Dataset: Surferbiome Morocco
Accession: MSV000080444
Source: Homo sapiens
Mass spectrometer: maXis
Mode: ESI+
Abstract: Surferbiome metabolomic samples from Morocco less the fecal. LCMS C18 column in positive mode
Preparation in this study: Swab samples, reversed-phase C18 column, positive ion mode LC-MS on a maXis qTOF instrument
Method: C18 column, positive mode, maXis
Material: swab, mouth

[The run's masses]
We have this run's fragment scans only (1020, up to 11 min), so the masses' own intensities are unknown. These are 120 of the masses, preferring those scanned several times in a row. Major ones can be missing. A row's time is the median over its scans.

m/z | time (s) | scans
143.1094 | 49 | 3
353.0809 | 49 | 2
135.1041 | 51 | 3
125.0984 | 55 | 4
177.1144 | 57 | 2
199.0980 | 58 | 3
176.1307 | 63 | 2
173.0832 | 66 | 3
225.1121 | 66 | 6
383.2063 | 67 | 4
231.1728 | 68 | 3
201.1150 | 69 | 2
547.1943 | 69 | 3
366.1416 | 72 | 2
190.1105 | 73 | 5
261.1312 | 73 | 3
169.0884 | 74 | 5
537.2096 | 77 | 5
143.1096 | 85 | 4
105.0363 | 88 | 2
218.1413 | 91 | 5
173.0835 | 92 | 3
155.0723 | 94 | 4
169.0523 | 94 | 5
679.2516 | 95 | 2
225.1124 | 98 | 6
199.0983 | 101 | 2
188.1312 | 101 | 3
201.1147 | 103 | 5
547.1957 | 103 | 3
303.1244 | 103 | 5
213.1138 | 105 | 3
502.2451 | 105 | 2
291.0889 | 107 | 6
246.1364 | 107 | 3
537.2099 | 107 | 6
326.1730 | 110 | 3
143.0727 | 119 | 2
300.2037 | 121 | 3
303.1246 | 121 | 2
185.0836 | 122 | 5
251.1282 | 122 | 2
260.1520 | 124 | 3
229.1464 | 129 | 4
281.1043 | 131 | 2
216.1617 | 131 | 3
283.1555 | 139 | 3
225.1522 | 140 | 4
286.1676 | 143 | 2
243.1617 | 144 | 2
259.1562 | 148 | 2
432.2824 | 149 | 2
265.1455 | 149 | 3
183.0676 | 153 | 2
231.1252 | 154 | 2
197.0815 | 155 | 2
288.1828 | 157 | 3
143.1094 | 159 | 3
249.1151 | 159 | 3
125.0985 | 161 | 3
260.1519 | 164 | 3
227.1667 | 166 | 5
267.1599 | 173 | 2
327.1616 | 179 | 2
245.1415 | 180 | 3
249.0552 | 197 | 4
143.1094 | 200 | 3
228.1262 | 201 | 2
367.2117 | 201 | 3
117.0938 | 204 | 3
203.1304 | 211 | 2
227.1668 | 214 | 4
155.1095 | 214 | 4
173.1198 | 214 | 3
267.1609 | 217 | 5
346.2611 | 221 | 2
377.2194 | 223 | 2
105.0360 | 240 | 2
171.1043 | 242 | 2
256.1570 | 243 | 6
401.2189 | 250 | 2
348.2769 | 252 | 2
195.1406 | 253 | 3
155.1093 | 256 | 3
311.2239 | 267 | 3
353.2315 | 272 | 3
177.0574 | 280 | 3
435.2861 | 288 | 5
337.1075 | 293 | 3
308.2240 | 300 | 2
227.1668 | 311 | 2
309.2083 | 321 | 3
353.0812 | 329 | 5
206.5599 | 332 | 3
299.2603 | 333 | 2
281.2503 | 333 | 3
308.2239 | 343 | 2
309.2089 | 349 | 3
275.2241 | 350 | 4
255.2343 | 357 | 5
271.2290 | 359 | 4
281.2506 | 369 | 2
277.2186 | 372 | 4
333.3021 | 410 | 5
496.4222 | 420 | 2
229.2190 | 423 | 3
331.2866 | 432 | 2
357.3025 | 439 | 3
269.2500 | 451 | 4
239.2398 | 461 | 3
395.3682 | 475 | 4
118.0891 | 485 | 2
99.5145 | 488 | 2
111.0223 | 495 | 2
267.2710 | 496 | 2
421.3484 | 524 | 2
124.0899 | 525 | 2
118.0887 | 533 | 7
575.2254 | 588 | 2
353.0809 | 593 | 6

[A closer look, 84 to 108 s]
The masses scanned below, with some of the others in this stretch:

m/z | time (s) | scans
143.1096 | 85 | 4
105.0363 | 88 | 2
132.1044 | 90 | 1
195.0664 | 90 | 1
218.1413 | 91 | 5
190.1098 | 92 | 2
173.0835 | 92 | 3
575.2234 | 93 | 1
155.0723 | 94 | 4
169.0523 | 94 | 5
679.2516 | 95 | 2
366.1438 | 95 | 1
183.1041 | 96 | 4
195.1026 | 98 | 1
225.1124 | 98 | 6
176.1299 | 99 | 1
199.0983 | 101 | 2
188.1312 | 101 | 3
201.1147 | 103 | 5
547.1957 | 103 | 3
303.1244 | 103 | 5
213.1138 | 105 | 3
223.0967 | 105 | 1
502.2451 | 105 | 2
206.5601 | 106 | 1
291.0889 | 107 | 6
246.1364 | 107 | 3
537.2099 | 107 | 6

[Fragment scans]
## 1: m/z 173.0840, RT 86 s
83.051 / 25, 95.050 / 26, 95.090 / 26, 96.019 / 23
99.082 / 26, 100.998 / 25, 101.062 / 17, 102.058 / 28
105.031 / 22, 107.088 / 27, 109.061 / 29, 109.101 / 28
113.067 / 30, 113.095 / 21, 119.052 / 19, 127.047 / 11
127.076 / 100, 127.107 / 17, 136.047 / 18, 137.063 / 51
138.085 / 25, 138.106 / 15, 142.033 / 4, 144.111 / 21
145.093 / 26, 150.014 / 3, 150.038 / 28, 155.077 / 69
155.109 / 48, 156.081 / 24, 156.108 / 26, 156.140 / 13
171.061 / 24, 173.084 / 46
Best ion formula, uncertain: C8H13O4+. This scan alone may not settle the call.

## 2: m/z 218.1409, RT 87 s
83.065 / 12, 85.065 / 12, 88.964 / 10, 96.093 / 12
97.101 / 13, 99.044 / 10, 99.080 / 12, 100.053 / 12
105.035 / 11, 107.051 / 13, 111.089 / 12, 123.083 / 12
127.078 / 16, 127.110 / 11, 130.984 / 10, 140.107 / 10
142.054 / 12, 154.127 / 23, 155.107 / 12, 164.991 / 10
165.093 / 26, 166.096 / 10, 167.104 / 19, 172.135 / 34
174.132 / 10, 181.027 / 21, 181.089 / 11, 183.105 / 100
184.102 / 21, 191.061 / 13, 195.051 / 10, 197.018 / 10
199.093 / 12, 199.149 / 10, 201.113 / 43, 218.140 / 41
Ion formula C10H20NO4+; adduct and structure open.
Peak assignments: 218.140 C10H20NO4+ (precursor); 201.113 C10H17O4+ (loss of NH3); 183.105 C10H15O3+ (loss of H2O + NH3); 172.135 C9H18NO2+ (loss of CH2O2); 165.093 C10H13O2+ (loss of 2 H2O + NH3); 155.107 C9H15O2+ (loss of CH5NO2); 140.107 C8H14NO+ (loss of C2H6O3); 127.078 C7H11O2+ (loss of C3H9NO2); 107.051 C7H7O+; 105.035 C7H5O+; 99.080 C6H11O+ (loss of C4H9NO3); 99.044 C5H7O2+ (loss of C5H13NO2); 97.101 C7H13+ (loss of C3H7NO4); 85.065 C5H9O+ (loss of C5H11NO3)

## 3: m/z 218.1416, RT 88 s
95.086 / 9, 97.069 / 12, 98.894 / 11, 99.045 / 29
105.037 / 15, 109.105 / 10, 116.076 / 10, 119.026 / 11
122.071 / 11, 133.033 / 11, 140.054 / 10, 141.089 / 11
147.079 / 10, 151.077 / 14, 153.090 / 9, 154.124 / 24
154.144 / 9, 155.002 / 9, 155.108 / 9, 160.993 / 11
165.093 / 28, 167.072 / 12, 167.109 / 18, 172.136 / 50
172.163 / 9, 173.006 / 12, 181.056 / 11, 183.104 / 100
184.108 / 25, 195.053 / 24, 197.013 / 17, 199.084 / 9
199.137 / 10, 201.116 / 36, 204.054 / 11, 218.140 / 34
Ion formula C10H20NO4+; adduct and structure open.
Peak assignments: 218.140 C10H20NO4+ (precursor); 201.116 C10H17O4+ (loss of NH3); 183.104 C10H15O3+ (loss of H2O + NH3); 172.136 C9H18NO2+ (loss of CH2O2); 165.093 C10H13O2+ (loss of 2 H2O + NH3); 155.108 C9H15O2+ (loss of CH5NO2); 154.124 C9H16NO+ (loss of CH2O2 + H2O); 151.077 C9H11O2+; 99.045 C5H7O2+ (loss of C5H13NO2); 95.086 C7H11+ (loss of C3H9NO4)

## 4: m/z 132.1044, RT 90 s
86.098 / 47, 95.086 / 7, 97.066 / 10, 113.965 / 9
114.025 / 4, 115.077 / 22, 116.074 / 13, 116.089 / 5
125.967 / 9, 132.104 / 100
Mass differences fit CH2O2 to 86.098. Small ions: 86.098 C5H12N+.

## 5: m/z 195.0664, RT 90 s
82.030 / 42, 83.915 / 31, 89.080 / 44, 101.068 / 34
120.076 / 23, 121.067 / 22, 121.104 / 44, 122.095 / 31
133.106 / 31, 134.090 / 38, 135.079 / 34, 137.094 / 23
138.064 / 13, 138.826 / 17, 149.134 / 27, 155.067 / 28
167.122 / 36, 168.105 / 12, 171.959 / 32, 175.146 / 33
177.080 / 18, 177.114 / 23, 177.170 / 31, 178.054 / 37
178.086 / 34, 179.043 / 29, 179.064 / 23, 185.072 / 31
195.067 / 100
Best ion formula, uncertain: C8H12NaO4+. This ion alone may not settle the call. Some main peaks are unassigned, so the spectrum may be mixed.

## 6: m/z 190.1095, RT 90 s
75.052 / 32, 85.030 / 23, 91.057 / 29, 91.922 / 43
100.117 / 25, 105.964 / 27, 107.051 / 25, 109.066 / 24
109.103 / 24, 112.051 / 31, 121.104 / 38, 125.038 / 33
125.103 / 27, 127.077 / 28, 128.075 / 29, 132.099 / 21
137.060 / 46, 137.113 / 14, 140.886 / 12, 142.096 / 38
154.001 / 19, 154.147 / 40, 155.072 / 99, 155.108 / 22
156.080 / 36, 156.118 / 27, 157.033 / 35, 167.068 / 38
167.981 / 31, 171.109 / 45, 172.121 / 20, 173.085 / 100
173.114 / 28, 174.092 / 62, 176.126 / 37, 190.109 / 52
Best ion formula, uncertain: C8H16NO4+. Some main peaks are unassigned, so the spectrum may be mixed.

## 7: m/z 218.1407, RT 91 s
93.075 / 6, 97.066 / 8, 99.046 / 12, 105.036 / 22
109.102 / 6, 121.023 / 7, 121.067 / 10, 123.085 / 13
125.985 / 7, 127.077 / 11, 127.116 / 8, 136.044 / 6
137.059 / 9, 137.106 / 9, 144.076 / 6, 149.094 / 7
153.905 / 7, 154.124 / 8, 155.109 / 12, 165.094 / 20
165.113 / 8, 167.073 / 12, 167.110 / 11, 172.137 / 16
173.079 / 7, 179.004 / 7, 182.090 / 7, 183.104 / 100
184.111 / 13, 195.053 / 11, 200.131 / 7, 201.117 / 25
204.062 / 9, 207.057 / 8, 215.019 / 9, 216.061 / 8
Ion formula C10H20NO4+; adduct and structure open.
Peak assignments: 200.131 C10H18NO3+ (loss of H2O); 183.104 C10H15O3+ (loss of H2O + NH3); 165.113 C7H17O4+ (loss of C3H3N); 165.094 C10H13O2+ (loss of 2 H2O + NH3); 155.109 C9H15O2+ (loss of CH5NO2); 154.124 C9H16NO+ (loss of CH2O2 + H2O); 137.059 C8H9O2+; 127.077 C7H11O2+ (loss of C3H9NO2); 121.067 C8H9O+; 109.102 C8H13+ (loss of C2H7NO4); 105.036 C7H5O+; 99.046 C5H7O2+ (loss of C5H13NO2); 97.066 C6H9O+ (loss of C4H11NO3)

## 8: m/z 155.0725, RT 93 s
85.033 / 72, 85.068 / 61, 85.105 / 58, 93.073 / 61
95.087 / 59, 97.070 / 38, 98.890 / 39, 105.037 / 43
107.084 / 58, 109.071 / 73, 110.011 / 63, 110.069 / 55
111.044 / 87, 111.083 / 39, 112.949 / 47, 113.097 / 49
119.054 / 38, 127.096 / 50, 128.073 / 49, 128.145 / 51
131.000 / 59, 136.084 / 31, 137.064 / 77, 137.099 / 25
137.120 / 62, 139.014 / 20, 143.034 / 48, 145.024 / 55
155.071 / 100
Ion formula C8H11O3+; adduct and structure open. This scan alone may not settle the call. Some main peaks are unassigned, so the spectrum may be mixed.

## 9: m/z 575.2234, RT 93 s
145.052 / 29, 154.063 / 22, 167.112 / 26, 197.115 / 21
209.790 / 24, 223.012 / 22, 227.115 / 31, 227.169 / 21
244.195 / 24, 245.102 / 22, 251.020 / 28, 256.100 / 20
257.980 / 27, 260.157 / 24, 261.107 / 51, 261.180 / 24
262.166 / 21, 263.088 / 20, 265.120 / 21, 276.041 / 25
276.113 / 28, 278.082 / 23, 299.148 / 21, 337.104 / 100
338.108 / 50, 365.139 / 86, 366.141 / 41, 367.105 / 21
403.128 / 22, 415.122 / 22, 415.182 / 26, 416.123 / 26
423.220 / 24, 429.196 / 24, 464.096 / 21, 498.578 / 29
Candidate ion formulas, none certain: C26H41O10P2+ 0.14.

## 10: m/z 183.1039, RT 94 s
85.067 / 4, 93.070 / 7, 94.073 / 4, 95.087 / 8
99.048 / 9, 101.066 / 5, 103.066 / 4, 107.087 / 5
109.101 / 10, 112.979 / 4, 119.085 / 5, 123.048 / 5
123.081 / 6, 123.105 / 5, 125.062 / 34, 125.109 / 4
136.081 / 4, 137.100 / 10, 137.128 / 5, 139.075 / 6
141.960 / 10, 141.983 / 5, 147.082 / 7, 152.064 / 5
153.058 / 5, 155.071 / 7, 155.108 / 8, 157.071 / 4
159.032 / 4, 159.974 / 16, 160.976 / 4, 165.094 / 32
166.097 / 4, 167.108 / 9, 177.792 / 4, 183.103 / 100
Best ion formula, uncertain: C10H15O3+.

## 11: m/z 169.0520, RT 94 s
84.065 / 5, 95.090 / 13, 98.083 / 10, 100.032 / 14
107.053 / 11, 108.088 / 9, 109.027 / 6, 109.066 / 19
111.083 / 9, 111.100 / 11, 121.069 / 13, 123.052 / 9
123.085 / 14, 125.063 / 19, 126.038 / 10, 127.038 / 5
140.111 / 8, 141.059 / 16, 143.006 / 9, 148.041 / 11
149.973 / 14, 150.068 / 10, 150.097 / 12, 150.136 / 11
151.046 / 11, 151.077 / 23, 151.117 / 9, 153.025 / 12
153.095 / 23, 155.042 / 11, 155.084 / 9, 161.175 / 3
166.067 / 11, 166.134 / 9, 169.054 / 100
Mass differences fit CO2 to 125.063.

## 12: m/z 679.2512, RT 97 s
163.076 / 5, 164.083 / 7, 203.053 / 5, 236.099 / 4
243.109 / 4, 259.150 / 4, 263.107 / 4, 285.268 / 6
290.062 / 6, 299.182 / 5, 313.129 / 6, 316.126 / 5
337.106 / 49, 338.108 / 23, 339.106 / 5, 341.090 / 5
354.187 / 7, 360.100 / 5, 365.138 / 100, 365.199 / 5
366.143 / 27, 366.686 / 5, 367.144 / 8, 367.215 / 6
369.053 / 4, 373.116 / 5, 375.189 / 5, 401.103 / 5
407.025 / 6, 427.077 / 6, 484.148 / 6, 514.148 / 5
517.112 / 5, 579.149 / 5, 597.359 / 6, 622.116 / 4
Best ion formula, uncertain: C35H35N8O5S+.
Peak assignments: 579.149 C30H23N6O5S+ (loss of C5H12N2); 164.083 C8H10N3O+
Chance of each structure for C35H34N8O5S [M+H]+: [C-]#[N+]C(=Cc1cc2c(s1)-c1ccc(N(C)CCOC(=O)NCc3ccc(COc4nc(N)nc5nc[nH]c45)cc3)cc1C2(C)C)C(=O)OC (0.20); COC(=O)C(C#N)=Cc1cc2c(s1)-c1ccc(N(C)CCOC(=O)NCc3ccc(COc4nc(N)nc5nc[nH]c45)cc3)cc1C2(C)C (0.10); other (0.70)

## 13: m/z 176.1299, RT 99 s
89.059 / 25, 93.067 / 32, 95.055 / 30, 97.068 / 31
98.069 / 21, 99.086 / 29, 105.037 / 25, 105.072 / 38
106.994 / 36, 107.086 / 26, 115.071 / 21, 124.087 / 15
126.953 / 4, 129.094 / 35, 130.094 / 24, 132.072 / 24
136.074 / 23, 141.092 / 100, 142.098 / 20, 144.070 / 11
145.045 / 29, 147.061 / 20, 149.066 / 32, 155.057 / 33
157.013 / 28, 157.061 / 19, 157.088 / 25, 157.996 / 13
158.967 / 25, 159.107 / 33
Best ion formula, uncertain: C8H18NO3+. Some main peaks are unassigned, so the spectrum may be mixed.

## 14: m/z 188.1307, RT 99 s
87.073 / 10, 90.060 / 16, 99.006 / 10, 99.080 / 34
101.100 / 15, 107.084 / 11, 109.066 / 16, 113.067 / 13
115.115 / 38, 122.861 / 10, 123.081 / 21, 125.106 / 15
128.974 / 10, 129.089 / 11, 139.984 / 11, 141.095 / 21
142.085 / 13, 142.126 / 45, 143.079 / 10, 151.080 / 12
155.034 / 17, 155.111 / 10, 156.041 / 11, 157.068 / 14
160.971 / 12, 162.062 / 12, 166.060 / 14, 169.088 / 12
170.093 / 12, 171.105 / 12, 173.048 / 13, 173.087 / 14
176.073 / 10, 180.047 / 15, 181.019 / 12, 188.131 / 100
C9H18NO3+; most likely C9H17NO3 as [M+H]+. No structure assigned.

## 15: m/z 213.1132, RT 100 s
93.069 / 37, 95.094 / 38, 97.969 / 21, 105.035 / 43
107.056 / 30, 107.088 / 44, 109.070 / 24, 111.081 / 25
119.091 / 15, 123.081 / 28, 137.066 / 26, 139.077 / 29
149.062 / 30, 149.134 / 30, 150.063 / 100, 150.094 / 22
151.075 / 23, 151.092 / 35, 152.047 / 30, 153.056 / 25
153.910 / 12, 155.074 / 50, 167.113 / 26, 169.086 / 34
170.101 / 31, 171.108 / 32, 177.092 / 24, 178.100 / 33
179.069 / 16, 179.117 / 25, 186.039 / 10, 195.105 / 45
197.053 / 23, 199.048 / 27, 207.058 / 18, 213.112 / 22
Best ion formula, uncertain: C11H17O4+.

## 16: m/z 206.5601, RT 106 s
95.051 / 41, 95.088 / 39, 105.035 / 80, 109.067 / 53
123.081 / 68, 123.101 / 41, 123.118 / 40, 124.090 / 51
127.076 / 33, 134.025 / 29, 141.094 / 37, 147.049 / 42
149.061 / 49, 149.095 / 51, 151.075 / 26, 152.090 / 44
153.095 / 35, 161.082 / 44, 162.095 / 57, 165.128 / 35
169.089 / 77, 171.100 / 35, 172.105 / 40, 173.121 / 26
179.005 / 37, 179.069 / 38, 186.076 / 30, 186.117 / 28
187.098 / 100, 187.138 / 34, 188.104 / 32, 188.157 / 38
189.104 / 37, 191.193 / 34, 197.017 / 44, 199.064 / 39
Unknown.

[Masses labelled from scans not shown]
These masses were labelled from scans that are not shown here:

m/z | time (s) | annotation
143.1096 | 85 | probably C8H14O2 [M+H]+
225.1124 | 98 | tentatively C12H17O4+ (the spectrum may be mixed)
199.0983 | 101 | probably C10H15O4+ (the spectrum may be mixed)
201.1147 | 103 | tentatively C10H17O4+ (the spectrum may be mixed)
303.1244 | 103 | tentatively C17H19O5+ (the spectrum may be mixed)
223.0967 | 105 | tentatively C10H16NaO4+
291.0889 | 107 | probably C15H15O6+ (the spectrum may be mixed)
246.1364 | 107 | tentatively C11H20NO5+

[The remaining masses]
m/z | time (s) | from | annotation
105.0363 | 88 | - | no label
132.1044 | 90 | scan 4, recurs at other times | no label (perhaps background, or a peak's tail)
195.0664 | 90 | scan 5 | tentatively C8H12NaO4+ (the spectrum may be mixed)
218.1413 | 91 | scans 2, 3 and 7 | C10H20NO4+
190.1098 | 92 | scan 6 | tentatively C8H16NO4+ (the spectrum may be mixed)
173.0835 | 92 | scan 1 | tentatively C8H13O4+
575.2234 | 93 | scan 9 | no label
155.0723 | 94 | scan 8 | probably C8H11O3+ (the spectrum may be mixed)
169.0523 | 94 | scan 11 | no label
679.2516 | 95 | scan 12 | tentatively C35H35N8O5S+
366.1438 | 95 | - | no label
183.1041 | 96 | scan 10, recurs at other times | tentatively C10H15O3+ (perhaps background, or a peak's tail)
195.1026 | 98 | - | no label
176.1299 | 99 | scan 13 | tentatively C8H18NO3+ (the spectrum may be mixed)
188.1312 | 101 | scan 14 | probably C9H17NO3 [M+H]+
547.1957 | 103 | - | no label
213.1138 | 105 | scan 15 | tentatively C11H17O4+
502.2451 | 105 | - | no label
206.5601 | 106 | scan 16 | no label
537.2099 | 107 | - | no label